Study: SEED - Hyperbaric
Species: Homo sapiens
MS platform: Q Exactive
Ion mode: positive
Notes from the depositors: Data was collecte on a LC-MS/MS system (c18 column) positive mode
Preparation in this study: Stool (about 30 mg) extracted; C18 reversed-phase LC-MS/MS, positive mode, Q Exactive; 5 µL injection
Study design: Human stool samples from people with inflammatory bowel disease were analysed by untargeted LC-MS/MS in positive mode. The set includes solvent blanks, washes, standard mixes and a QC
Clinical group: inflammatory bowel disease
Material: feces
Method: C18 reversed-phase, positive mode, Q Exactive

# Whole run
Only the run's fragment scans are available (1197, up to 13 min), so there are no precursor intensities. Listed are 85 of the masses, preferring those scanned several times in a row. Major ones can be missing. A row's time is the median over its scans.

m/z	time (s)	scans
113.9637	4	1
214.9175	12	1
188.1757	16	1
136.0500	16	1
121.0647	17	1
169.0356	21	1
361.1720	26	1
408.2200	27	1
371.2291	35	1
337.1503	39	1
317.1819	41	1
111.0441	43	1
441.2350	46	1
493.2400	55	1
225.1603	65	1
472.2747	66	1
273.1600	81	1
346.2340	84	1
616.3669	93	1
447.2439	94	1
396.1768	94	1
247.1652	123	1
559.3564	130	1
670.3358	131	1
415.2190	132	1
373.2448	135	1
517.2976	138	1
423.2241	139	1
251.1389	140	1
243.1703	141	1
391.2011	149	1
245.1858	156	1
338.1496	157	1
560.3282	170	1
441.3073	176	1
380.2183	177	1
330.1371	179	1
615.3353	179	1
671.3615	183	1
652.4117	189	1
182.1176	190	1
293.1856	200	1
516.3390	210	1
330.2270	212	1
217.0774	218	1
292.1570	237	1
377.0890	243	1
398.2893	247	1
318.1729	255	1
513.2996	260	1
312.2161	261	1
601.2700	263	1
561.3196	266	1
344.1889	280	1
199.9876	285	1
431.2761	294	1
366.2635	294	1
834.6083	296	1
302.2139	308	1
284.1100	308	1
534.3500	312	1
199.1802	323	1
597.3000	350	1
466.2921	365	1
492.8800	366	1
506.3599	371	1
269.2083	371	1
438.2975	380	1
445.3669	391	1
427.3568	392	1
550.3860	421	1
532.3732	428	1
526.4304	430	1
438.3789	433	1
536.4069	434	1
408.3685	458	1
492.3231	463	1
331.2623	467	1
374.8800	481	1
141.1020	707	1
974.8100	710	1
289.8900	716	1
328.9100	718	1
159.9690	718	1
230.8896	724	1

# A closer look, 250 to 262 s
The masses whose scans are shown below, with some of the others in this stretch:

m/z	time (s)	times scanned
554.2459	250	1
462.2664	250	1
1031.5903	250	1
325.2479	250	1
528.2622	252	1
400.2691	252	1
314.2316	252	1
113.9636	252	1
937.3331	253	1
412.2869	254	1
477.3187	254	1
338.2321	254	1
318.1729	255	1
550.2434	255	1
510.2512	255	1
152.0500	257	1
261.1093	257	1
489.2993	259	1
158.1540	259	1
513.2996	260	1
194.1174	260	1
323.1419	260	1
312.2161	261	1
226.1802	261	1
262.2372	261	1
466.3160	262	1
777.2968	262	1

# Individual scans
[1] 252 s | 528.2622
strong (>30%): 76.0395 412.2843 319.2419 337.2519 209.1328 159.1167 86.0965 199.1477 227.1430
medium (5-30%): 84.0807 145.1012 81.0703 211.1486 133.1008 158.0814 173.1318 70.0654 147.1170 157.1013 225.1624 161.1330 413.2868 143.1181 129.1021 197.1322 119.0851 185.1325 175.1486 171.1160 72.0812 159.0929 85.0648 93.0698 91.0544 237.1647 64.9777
The ion is C26H42NO8S+. Estimated probability 0.95. Likely class: Steroids and steroid derivatives. A better scan would help confirm this.
Peak formulas, by exact mass: 70.0654: C4H8N+; 72.0812: C4H10N+; 76.0395: C2H6NO2+; 81.0703: C6H9+; 84.0807: C5H10N+; 85.0648: C5H9O+; 86.0965: C5H12N+; 91.0544: C7H7+; 93.0698: C7H9+; 119.0851: C9H11+; 133.1008: C10H13+; 145.1012: C11H13+; 147.1170: C11H15+; 157.1013: C12H13+; 158.0814: C7H12NO3+; 159.1167: C12H15+; 161.1330: C12H17+; 171.1160: C13H15+; 173.1318: C13H17+; 175.1486: C13H19+; 185.1325: C14H17+; 197.1322: C15H17+; 199.1477: C15H19+; 209.1328: C16H17+; 211.1486: C16H19+; 227.1430: C16H19O+; 237.1647: C18H21+; 319.2419: C24H31+; 337.2519: C24H33O+

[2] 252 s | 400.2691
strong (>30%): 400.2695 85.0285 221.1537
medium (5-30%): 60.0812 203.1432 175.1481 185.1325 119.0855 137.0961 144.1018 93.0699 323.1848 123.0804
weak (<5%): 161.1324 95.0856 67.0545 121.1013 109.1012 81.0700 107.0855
Level 3: CAR 14:2;O2 | C21H37NO6 | [M+H]+.
Peak formulas, by exact mass: 60.0812: C3H10N+; 67.0545: C5H7+; 81.0700: C6H9+; 85.0285: C4H5O2+; 93.0699: C7H9+; 95.0856: C7H11+; 107.0855: C8H11+; 109.1012: C8H13+; 119.0855: C9H11+; 121.1013: C9H13+; 123.0804: C8H11O+; 137.0961: C9H13O+; 144.1018: C7H14NO2+; 161.1324: C12H17+; 175.1481: C13H19+; 185.1325: C14H17+; 203.1432: C14H19O+; 221.1537: C14H21O2+; 323.1848: C18H27O5+; 400.2695: C21H38NO6+ (precursor)

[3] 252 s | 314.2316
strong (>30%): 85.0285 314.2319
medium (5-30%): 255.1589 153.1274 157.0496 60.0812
C17H32NO4, seen as [M]+: CAR 10:1. Double-bond position and branching are not determined. Belongs to acylcarnitine.
Peak formulas, by exact mass: 60.0812: C3H10N+; 85.0285: C4H5O2+; 153.1274: C10H17O+; 255.1589: C14H23O4+ (loss of C3H9N); 314.2319: C17H32NO4+ (precursor)

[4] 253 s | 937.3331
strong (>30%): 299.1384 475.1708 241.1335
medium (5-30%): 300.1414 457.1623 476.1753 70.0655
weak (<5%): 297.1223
[M+H]+ of C45H52N4O18; a weak lead is Bilirubin diglucuronide, C=CC1=C(C)C(=Cc2[nH]c(Cc3[nH]c(C=C4NC(=O)C(C)=C4C=C)c(C)c3CCC(=O)OC3OC(C(=O)O)C(O)C(O)C3O)c(CCC(=O)OC3OC(C(=O)O)C(O)C(O)C3O)c2C)NC1=O or something close to it. Estimated probability 0.52. Likely class: Tetrapyrroles and derivatives.
Peak formulas, by exact mass: 70.0655: C4H8N+; 241.1335: C15H17N2O+; 299.1384: C17H19N2O3+
Ranked candidates for C45H52N4O18 [M+H]+: Bilirubin diglucuronide, C=CC1=C(C)C(=Cc2[nH]c(Cc3[nH]c(C=C4NC(=O)C(C)=C4C=C)c(C)c3CCC(=O)OC3OC(C(=O)O)C(O)C(O)C3O)c(CCC(=O)OC3OC(C(=O)O)C(O)C(O)C3O)c2C)NC1=O (0.36); not listed (0.64)

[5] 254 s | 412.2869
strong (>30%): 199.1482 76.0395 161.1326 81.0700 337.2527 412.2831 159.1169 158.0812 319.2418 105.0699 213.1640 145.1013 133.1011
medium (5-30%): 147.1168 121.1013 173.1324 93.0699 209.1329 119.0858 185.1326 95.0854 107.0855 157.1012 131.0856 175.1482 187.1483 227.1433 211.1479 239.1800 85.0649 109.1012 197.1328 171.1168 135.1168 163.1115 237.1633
Fragments with one fitting formula: 173.1324 C13H17+, 171.1168 C13H15+, 163.1115 C11H15O+, 161.1326 C12H17+, 159.1169 C12H15+, 158.0812 C7H12NO3+, 157.1012 C12H13+, 147.1168 C11H15+, 145.1013 C11H13+, 135.1168 C10H15+, 133.1011 C10H13+, 131.0856 C10H11+, 121.1013 C9H13+, 119.0858 C9H11+, 109.1012 C8H13+, 107.0855 C8H11+, 105.0699 C8H9+, 95.0854 C7H11+, 93.0699 C7H9+, 85.0649 C5H9O+, 81.0700 C6H9+, 76.0395 C2H6NO2+. Tentative formulas, best first: C23H42NO3S+, score 0.39.

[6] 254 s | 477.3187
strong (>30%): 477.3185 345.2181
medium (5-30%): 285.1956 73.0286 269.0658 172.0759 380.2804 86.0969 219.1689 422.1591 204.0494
Best ion formula, uncertain: C26H46NaO6+. Another ion of the same compound would help confirm this. Estimated probability 0.64.
Peak formulas, by exact mass: 73.0286: C3H5O2+; 477.3185: C26H46NaO6+ (precursor)

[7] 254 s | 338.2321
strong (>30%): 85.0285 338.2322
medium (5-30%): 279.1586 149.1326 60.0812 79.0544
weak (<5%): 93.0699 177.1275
acylcarnitine; CAR 12:3; C19H31NO4; [M+H]+.
Peak formulas, by exact mass: 60.0812: C3H10N+; 79.0544: C6H7+; 85.0285: C4H5O2+; 93.0699: C7H9+; 149.1326: C11H17+; 177.1275: C12H17O+; 279.1586: C16H23O4+ (loss of C3H9N); 338.2322: C19H32NO4+ (precursor)

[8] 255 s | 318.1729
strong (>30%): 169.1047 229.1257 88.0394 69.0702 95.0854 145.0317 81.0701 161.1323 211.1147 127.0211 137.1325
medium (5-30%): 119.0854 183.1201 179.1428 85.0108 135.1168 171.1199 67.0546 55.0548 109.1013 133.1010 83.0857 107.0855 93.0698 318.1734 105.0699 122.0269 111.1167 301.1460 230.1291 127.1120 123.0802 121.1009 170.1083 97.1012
Likely formula C15H27NO4S ([M+H]+, ion C15H28NO4S+). Estimated probability 0.75. Likely class: Carboxylic acids and derivatives.
Peak formulas, by exact mass: 55.0548: C4H7+; 67.0546: C5H7+; 69.0702: C5H9+; 81.0701: C6H9+; 83.0857: C6H11+; 85.0108: C4H5S+; 88.0394: C3H6NO2+; 93.0698: C7H9+; 95.0854: C7H11+; 97.1012: C7H13+; 105.0699: C8H9+; 107.0855: C8H11+; 109.1013: C8H13+; 111.1167: C8H15+; 119.0854: C9H11+; 121.1009: C9H13+; 122.0269: C3H8NO2S+; 123.0802: C8H11O+; 127.0211: C6H7OS+; 127.1120: C8H15O+; 133.1010: C10H13+; 135.1168: C10H15+; 137.1325: C10H17+; 145.0317: C6H9O2S+; 161.1323: C12H17+; 169.1047: C10H17S+; 171.1199: C10H19S+; 179.1428: C12H19O+; 183.1201: C11H19S+; 211.1147: C12H19OS+; 229.1257: C12H21O2S+ (loss of C3H7NO2); 301.1460: C15H25O4S+ (loss of NH3); 318.1734: C15H28NO4S+ (precursor)
Ranked candidates for C15H27NO4S [M+H]+: CCCCCCC=CCC(CC(=O)O)SCC(N)C(=O)O (in silico) (0.05); CCCCCCCC1CC(SCC(N)C(=O)O)CC(=O)O1 (in silico) (0.05); not listed (0.90)

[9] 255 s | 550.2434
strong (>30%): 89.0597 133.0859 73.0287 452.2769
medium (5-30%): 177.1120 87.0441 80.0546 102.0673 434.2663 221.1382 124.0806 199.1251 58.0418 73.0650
Fragments with one fitting formula: 133.0859 C6H13O3+, 89.0597 C4H9O2+, 87.0441 C4H7O2+, 73.0650 C4H9O+, 73.0287 C3H5O2+. Commonly read as 133.0859 (polyethylene glycol unit), 89.0597 (polyethylene glycol unit), though other structures fit.

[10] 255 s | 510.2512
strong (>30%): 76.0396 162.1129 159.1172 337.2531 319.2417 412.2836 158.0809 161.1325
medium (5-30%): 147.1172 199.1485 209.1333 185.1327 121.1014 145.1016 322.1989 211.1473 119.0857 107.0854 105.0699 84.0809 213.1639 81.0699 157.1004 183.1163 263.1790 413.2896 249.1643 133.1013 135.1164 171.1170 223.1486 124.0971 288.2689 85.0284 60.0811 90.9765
Best ion formula, uncertain: C26H40NO7S+. Estimated probability 0.63. Likely class: Steroids and steroid derivatives.
Peak formulas, by exact mass: 60.0811: C3H10N+; 76.0396: C2H6NO2+; 81.0699: C6H9+; 84.0809: C5H10N+; 85.0284: C4H5O2+; 105.0699: C8H9+; 107.0854: C8H11+; 119.0857: C9H11+; 121.1014: C9H13+; 133.1013: C10H13+; 135.1164: C10H15+; 145.1016: C11H13+; 147.1172: C11H15+; 157.1004: C12H13+; 158.0809: C7H12NO3+; 159.1172: C12H15+; 161.1325: C12H17+; 162.1129: C7H16NO3+; 171.1170: C13H15+; 183.1163: C14H15+; 185.1327: C14H17+; 199.1485: C15H19+; 209.1333: C16H17+; 211.1473: C16H19+; 213.1639: C16H21+; 223.1486: C17H19+; 249.1643: C19H21+; 263.1790: C20H23+; 288.2689: C20H34N+; 319.2417: C24H31+; 337.2531: C24H33O+; 412.2836: C26H38NO3+ (loss of H2O4S)

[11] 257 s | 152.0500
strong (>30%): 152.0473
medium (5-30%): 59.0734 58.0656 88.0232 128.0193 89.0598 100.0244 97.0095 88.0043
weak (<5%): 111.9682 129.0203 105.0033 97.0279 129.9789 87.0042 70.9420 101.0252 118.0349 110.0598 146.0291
Fragments with one fitting formula: 89.0598 C4H9O2+, 58.0656 C3H8N+. Commonly read as 89.0598 (polyethylene glycol unit), though other structures fit.

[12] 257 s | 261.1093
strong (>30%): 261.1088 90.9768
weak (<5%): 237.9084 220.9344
Reads as inorganic or metal-containing ion. Estimated probability 0.80.

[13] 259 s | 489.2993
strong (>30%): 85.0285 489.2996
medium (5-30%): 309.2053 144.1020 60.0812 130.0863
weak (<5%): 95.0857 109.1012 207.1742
Fragments with one fitting formula: 144.1020 C7H14NO2+, 130.0863 C6H12NO2+, 85.0285 C4H5O2+, 60.0812 C3H10N+. Commonly read as 85.0285 (the acylcarnitine marker), though other structures fit. Tentative formulas, best first: C24H45N2O6S+, score 0.28.

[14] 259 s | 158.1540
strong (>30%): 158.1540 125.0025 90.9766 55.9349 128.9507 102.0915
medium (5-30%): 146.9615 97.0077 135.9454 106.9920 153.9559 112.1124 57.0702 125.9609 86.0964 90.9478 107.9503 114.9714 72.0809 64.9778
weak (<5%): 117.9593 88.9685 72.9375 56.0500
Likely formula C9H19NO ([M+H]+, ion C9H20NO+). Much of the strong signal is not assigned to this ion.

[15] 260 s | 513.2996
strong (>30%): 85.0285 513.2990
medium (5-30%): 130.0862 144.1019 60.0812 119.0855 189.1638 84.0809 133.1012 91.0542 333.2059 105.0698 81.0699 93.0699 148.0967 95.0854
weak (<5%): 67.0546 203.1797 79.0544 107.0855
Fragments with one fitting formula: 148.0967 C6H14NO3+, 144.1019 C7H14NO2+, 133.1012 C10H13+, 130.0862 C6H12NO2+, 119.0855 C9H11+, 105.0698 C8H9+, 95.0854 C7H11+, 93.0699 C7H9+, 91.0542 C7H7+, 85.0285 C4H5O2+, 84.0809 C5H10N+, 81.0699 C6H9+, 60.0812 C3H10N+. Commonly read as 85.0285 (the acylcarnitine marker), though other structures fit. Tentative formulas, best first: C26H45N2O6S+, score 0.23.

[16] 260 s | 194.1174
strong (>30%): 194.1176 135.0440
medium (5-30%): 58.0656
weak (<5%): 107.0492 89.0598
Tentatively (4-carboxyphenyl)methyl-trimethylazanium, C[N+](C)(C)Cc1ccc(C(=O)O)cc1 (C11H16NO2, [M]+). Estimated probability 0.58.
Peak formulas, by exact mass: 58.0656: C3H8N+; 107.0492: C7H7O+ (loss of C4H9NO); 135.0440: C8H7O2+ (loss of C3H9N); 194.1176: C11H16NO2+ (precursor)
Ranked candidates for C11H16NO2 [M]+: (4-carboxyphenyl)methyl-trimethylazanium, C[N+](C)(C)Cc1ccc(C(=O)O)cc1 (0.58); (3-carboxyphenyl)methyl-trimethylazanium, C[N+](C)(C)Cc1cccc(C(=O)O)c1 (0.06); not listed (0.36)

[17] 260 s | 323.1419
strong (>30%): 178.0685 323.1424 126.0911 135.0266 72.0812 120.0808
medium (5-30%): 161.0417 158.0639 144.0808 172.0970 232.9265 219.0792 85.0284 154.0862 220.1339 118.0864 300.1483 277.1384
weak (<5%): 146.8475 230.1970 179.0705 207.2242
Best ion formula, uncertain: C16H23N2O3S+. Estimated probability 0.77.
Peak formulas, by exact mass: 72.0812: C4H10N+; 85.0284: C4H5O2+; 118.0864: C5H12NO2+; 120.0808: C8H10N+; 126.0911: C7H12NO+; 135.0266: C8H7S+; 144.0808: C10H10N+; 154.0862: C8H12NO2+; 158.0639: C7H12NOS+; 161.0417: C10H9S+; 172.0970: C8H14NO3+; 178.0685: C10H12NS+; 219.0792: C8H15N2O3S+; 220.1339: C13H18NO2+; 323.1424: C16H23N2O3S+ (precursor)

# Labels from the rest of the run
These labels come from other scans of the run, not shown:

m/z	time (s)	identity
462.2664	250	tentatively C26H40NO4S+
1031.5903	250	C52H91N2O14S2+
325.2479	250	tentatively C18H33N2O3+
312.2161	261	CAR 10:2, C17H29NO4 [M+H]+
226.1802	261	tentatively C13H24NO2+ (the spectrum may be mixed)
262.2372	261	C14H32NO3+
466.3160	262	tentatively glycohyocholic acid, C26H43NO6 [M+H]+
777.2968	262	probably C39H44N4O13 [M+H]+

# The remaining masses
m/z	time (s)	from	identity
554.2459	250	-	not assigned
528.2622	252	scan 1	probably C26H42NO8S+
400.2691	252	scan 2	CAR 14:2;O2, C21H37NO6 [M+H]+
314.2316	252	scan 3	putatively CAR 10:1, C17H32NO4 [M]+
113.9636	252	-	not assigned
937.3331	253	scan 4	tentatively Bilirubin diglucuronide or an isomer, C45H52N4O18 [M+H]+
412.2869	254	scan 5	not assigned
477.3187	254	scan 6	tentatively C26H46NaO6+
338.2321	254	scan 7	CAR 12:3, C19H31NO4 [M+H]+
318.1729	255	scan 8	probably C15H27NO4S [M+H]+
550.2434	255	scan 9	not assigned
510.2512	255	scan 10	tentatively C26H40NO7S+
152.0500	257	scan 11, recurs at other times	not assigned (perhaps background, or a peak's tail)
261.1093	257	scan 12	probably an inorganic or metal-containing ion
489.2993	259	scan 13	not assigned
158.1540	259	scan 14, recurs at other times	probably C9H19NO [M+H]+ (the spectrum may be mixed) (perhaps background, or a peak's tail)
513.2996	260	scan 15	not assigned
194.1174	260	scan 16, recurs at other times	tentatively (4-carboxyphenyl)methyl-trimethylazanium, C11H16NO2 [M]+, usually a lab contaminant (perhaps background, or a peak's tail)
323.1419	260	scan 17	tentatively C16H23N2O3S+